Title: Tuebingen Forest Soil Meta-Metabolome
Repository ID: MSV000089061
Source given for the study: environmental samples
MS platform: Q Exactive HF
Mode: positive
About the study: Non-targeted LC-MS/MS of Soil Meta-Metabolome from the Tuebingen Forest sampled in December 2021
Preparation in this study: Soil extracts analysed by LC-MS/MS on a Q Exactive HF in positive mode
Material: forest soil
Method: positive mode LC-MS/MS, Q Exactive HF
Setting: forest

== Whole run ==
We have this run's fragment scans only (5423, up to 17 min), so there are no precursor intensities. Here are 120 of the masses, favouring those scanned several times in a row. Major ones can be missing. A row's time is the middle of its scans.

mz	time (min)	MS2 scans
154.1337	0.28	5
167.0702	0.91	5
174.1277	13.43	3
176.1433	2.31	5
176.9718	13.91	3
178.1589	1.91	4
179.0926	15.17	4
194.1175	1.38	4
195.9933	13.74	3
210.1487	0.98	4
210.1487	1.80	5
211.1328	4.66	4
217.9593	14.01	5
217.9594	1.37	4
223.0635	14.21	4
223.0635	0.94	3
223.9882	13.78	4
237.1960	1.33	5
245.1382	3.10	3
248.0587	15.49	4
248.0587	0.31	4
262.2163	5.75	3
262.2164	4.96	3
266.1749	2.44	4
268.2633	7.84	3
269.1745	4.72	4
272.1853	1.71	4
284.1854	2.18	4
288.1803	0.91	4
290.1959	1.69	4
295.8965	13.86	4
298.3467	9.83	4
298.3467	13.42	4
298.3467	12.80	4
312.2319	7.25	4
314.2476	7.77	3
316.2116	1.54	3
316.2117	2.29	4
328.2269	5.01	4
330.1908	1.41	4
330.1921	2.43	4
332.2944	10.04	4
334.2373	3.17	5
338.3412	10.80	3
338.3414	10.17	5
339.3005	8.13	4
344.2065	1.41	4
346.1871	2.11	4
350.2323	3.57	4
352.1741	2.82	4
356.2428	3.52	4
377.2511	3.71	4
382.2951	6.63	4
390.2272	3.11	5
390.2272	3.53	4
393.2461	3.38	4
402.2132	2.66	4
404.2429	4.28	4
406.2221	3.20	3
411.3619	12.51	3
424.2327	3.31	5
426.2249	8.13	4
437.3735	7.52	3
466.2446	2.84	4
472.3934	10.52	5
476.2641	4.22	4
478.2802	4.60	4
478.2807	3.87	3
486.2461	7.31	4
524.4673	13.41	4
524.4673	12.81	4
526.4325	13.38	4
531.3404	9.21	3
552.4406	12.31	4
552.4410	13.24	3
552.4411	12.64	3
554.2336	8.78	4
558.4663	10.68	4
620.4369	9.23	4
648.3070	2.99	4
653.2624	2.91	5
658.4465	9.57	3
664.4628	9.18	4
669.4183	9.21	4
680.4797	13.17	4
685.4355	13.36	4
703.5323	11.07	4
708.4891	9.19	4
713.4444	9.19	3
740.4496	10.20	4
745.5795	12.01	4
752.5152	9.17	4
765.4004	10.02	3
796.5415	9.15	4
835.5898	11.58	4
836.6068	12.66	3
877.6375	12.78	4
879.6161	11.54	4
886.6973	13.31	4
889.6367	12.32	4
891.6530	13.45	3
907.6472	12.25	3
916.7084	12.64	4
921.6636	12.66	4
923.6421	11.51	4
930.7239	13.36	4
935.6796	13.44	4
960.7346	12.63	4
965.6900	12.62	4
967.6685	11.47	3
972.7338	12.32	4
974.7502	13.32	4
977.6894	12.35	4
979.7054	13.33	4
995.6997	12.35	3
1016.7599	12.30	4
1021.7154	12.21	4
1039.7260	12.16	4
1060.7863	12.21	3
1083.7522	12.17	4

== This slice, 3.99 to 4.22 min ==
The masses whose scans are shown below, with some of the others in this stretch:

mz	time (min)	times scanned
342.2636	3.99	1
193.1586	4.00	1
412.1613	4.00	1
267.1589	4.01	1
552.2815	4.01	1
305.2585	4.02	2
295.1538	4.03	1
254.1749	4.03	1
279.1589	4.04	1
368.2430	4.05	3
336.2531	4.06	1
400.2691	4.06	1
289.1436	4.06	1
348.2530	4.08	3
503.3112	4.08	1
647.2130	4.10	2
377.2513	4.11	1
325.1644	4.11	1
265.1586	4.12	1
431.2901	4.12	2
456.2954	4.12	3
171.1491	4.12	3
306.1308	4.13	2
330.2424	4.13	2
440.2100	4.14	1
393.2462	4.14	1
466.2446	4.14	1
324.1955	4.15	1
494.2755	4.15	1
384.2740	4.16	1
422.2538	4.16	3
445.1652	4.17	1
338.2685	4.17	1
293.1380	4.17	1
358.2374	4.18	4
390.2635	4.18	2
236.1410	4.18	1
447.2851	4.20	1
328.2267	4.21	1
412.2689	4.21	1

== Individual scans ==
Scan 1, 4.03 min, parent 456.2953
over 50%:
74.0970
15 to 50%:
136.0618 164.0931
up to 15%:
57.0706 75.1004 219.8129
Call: By mass alone: 164.0931 C7H10N5+.

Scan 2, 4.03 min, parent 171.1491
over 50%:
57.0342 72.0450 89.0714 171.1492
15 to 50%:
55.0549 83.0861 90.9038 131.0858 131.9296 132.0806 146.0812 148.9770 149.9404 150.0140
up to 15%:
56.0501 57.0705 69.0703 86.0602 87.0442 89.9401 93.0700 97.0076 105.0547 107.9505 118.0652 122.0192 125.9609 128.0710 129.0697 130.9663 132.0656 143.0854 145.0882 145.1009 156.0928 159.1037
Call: Likely formula C9H18N2O ([M+H]+, ion C9H19N2O+).
Annotated peaks:
  171.1492: precursor
  93.0700: C7H9+
  89.0714: C3H9N2O+ (loss of C6H10)
  86.0602: C4H8NO+ (loss of C5H11N)
  83.0861: C6H11+ (loss of C3H8N2O)
  72.0450: C3H6NO+ (loss of C6H13N)
  69.0703: C5H9+
  57.0705: C4H9+
  57.0342: C3H5O+
  56.0501: C3H6N+
  55.0549: C4H7+

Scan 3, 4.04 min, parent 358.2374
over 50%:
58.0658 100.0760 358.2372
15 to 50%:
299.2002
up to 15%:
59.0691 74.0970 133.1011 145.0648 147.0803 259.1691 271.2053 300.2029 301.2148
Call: Ion formula probably C22H32NO3+.
Annotated peaks:
  358.2372: precursor
  299.2002: C20H27O2+ (loss of C2H5NO)
  271.2053: C19H27O+ (loss of C3H5NO2)
  259.1691: C17H23O2+ (loss of C5H9NO)
  145.0648: C10H9O+
  100.0760: C5H10NO+
  58.0658: C3H8N+

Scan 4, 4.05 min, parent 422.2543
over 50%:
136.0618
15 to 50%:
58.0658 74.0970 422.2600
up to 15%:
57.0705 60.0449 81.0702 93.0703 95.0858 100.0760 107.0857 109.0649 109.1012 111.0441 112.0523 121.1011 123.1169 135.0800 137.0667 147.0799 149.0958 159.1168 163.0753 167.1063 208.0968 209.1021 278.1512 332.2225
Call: By mass alone: 107.0857 C8H11+, 100.0760 C5H10NO+, 74.0970 C4H12N+.

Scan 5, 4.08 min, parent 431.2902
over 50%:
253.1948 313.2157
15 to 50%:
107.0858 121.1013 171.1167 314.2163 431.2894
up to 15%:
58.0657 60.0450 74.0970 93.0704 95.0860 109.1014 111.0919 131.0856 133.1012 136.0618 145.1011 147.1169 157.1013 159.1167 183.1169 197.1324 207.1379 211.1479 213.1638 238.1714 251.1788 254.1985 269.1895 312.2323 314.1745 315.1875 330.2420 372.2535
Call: Composition C25H39N2O4+; not identified further. This ion alone may not settle the call.
Annotated peaks:
  431.2894: precursor
  372.2535: C23H34NO3+ (loss of C2H5NO)
  314.1745: C19H24NO3+
  313.2157: C21H29O2+
  312.2323: C21H30NO+
  269.1895: C19H25O+
  253.1948: C19H25+
  251.1788: C19H23+
  213.1638: C16H21+
  211.1479: C16H19+
  197.1324: C15H17+
  111.0919: C6H11N2+
  109.1014: C8H13+
  107.0858: C8H11+
  74.0970: C4H12N+
  60.0450: C2H6NO+

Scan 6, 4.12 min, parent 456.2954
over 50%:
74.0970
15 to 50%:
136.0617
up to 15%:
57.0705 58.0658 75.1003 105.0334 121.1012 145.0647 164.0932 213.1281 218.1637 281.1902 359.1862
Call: By mass alone: 164.0932 C7H10N5+, 74.0970 C4H12N+.

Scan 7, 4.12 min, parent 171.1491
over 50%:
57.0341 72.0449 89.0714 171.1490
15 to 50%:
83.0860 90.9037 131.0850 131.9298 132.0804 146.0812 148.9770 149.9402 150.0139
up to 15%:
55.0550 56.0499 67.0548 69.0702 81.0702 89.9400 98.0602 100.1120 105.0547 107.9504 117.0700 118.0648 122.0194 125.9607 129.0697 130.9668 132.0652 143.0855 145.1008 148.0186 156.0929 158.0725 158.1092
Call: Likely formula C9H18N2O ([M+H]+, ion C9H19N2O+).
Annotated peaks:
  171.1490: precursor
  100.1120: C6H14N+ (loss of C3H5NO)
  98.0602: C5H8NO+ (loss of C4H11N)
  89.0714: C3H9N2O+ (loss of C6H10)
  83.0860: C6H11+ (loss of C3H8N2O)
  81.0702: C6H9+ (loss of C3H10N2O)
  72.0449: C3H6NO+ (loss of C6H13N)
  69.0702: C5H9+
  67.0548: C5H7+
  57.0341: C3H5O+
  56.0499: C3H6N+
  55.0550: C4H7+

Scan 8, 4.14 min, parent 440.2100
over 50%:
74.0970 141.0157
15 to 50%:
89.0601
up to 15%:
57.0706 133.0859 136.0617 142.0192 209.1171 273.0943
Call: By mass alone: 89.0601 C4H9O2+, 74.0970 C4H12N+.

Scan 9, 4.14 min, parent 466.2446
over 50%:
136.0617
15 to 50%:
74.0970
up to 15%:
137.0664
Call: By mass alone: 74.0970 C4H12N+.

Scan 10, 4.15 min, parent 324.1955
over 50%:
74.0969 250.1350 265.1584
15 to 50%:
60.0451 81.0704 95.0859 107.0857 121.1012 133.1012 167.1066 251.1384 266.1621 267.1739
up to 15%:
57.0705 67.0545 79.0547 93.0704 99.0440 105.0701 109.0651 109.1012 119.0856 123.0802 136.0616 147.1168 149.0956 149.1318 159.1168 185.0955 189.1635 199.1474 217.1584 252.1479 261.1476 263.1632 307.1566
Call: Ion formula probably C21H26NO2+.
Annotated peaks:
  267.1739: C19H23O+ (loss of C2H3NO)
  265.1584: C19H21O+ (loss of C2H5NO)
  250.1350: C18H18O+•
  217.1584: C15H21O+
  199.1474: C15H19+
  189.1635: C14H21+
  185.0955: C13H13O+
  167.1066: C10H15O2+
  149.1318: C11H17+
  149.0956: C10H13O+
  123.0802: C8H11O+
  119.0856: C9H11+
  109.1012: C8H13+
  109.0651: C7H9O+
  107.0857: C8H11+
  105.0701: C8H9+
  99.0440: C5H7O2+
  95.0859: C7H11+
  93.0704: C7H9+
  81.0704: C6H9+
  79.0547: C6H7+
  74.0969: C4H12N+
  67.0545: C5H7+
  60.0451: C2H6NO+
  57.0705: C4H9+

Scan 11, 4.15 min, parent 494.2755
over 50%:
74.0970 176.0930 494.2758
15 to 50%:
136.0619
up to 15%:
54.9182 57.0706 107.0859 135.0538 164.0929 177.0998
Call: Candidate ion formulas, none certain: C27H36N5O4+, score 0.10. By mass alone: 164.0929 C7H10N5+, 74.0970 C4H12N+.

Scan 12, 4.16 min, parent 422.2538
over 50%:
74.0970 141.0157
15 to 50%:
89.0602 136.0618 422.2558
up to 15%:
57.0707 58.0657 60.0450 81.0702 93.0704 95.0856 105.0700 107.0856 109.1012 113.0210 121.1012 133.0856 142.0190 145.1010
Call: Ion formula probably C23H36NO6+. This ion alone may not settle the call.

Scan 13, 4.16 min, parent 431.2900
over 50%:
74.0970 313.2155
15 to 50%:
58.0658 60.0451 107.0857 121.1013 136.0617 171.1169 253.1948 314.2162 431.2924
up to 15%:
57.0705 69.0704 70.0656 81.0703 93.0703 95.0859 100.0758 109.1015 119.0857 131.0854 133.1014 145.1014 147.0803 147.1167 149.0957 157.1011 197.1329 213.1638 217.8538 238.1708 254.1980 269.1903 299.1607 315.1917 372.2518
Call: Composition C25H39N2O4+; not identified further. This ion alone may not settle the call.
Annotated peaks:
  431.2924: precursor
  269.1903: C19H25O+
  253.1948: C19H25+
  213.1638: C16H21+
  197.1329: C15H17+
  149.0957: C10H13O+
  147.0803: C10H11O+
  119.0857: C9H11+
  109.1015: C8H13+
  107.0857: C8H11+
  100.0758: C5H10NO+
  95.0859: C7H11+
  93.0703: C7H9+
  81.0703: C6H9+
  74.0970: C4H12N+
  70.0656: C4H8N+
  69.0704: C5H9+
  60.0451: C2H6NO+
  58.0658: C3H8N+
  57.0705: C4H9+

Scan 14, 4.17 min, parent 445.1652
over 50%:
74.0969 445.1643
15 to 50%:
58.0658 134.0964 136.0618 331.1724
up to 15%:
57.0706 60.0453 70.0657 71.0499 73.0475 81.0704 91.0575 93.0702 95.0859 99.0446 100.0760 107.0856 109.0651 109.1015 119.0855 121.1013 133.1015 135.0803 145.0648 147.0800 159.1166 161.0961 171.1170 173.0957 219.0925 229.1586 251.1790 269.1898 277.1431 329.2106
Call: By mass alone: 135.0803 C9H11O+, 134.0964 C9H12N+, 119.0855 C9H11+, 109.1015 C8H13+, 109.0651 C7H9O+, 107.0856 C8H11+, 100.0760 C5H10NO+, 99.0446 C5H7O2+, 95.0859 C7H11+, 93.0702 C7H9+, 81.0704 C6H9+, 74.0969 C4H12N+, 70.0657 C4H8N+.

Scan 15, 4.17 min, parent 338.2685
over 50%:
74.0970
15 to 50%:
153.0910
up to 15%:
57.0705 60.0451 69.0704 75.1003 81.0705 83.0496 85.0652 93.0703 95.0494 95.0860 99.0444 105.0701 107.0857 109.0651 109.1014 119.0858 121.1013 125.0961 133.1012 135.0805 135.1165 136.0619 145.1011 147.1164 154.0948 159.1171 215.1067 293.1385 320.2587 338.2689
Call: Composition C20H36NO3+; not identified further. This scan alone may not settle the call.
Annotated peaks:
  338.2689: precursor
  320.2587: C20H34NO2+ (loss of H2O)
  153.0910: C9H13O2+
  135.0805: C9H11O+
  119.0858: C9H11+
  109.1014: C8H13+
  107.0857: C8H11+
  105.0701: C8H9+
  99.0444: C5H7O2+
  95.0860: C7H11+
  93.0703: C7H9+
  81.0705: C6H9+
  69.0704: C5H9+
  57.0705: C4H9+

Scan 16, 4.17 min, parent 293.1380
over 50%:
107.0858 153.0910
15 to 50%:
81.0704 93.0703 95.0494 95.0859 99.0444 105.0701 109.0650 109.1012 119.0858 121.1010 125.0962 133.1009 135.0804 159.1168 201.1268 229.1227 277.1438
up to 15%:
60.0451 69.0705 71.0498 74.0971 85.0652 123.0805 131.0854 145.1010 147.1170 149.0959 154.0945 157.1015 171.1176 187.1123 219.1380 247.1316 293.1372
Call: Ion formula probably C16H21O5+.
Annotated peaks:
  293.1372: precursor
  229.1227: C15H17O2+ (loss of CH2O2 + H2O)
  219.1380: C14H19O2+ (loss of C2H2O3)
  201.1268: C14H17O+ (loss of C2H4O4)
  187.1123: C13H15O+
  153.0910: C9H13O2+
  149.0959: C10H13O+
  135.0804: C9H11O+
  125.0962: C8H13O+
  123.0805: C8H11O+
  119.0858: C9H11+
  109.1012: C8H13+
  109.0650: C7H9O+
  107.0858: C8H11+
  105.0701: C8H9+
  99.0444: C5H7O2+
  95.0859: C7H11+
  95.0494: C6H7O+
  93.0703: C7H9+
  85.0652: C5H9O+
  81.0704: C6H9+
  71.0498: C4H7O+
  69.0705: C5H9+

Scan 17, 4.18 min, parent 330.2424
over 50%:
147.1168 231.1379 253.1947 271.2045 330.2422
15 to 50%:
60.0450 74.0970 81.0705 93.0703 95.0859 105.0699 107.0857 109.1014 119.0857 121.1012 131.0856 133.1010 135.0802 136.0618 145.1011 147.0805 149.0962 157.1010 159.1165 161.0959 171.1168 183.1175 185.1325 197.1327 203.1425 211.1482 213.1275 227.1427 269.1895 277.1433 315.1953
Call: Composition C21H32NO2+; not identified further.
Annotated peaks:
  330.2422: precursor
  269.1895: C19H25O+ (loss of C2H7NO)
  253.1947: C19H25+ (loss of C2H7NO2)
  231.1379: C15H19O2+ (loss of C6H13N)
  227.1427: C16H19O+
  213.1275: C15H17O+
  211.1482: C16H19+
  203.1425: C14H19O+
  197.1327: C15H17+
  185.1325: C14H17+
  183.1175: C14H15+
  161.0959: C11H13O+
  149.0962: C10H13O+
  147.0805: C10H11O+
  135.0802: C9H11O+
  119.0857: C9H11+
  109.1014: C8H13+
  107.0857: C8H11+
  105.0699: C8H9+
  95.0859: C7H11+
  93.0703: C7H9+
  81.0705: C6H9+
  74.0970: C4H12N+
  60.0450: C2H6NO+

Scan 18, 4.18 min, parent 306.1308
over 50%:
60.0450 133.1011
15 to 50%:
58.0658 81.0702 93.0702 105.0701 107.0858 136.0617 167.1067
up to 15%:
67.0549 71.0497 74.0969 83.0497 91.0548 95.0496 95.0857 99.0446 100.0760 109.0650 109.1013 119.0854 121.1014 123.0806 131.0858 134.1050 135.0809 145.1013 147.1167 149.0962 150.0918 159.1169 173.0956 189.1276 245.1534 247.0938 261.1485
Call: By mass alone: 150.0918 C9H12NO+, 149.0962 C10H13O+, 135.0809 C9H11O+, 123.0806 C8H11O+, 119.0854 C9H11+, 109.1013 C8H13+, 109.0650 C7H9O+, 107.0858 C8H11+, 105.0701 C8H9+, 100.0760 C5H10NO+, 99.0446 C5H7O2+, 95.0857 C7H11+, 95.0496 C6H7O+, 93.0702 C7H9+, 91.0548 C7H7+, 83.0497 C5H7O+, 81.0702 C6H9+, 74.0969 C4H12N+.

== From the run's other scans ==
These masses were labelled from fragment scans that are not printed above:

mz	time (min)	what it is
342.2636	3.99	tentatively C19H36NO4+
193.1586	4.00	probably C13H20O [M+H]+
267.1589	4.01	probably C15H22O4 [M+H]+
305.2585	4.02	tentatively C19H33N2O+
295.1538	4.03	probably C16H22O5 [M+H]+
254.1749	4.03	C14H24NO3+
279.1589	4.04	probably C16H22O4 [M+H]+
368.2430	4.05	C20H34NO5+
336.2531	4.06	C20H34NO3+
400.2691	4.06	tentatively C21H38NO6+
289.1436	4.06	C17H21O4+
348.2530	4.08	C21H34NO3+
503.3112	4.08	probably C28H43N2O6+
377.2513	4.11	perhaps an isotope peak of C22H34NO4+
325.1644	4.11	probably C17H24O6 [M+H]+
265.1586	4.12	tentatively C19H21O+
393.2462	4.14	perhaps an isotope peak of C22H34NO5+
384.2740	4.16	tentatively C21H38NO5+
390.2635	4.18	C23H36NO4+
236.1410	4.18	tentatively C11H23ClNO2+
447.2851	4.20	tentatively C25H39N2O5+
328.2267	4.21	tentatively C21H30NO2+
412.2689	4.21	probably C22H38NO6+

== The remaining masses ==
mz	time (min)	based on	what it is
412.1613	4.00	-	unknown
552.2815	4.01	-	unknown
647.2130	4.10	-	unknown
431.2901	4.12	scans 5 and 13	probably C25H39N2O4+
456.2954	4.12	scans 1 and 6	unknown
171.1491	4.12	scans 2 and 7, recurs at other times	probably C9H18N2O [M+H]+ (perhaps background, or a peak's tail)
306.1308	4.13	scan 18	unknown
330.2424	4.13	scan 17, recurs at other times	C21H32NO2+ (perhaps background, or a peak's tail)
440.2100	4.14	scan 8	unknown
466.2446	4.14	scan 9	unknown
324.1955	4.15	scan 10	tentatively C21H26NO2+
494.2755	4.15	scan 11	unknown
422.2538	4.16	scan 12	tentatively C23H36NO6+
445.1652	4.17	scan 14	unknown
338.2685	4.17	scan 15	probably C20H36NO3+
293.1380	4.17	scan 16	tentatively C16H21O5+
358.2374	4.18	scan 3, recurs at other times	tentatively C22H32NO3+ (perhaps background, or a peak's tail)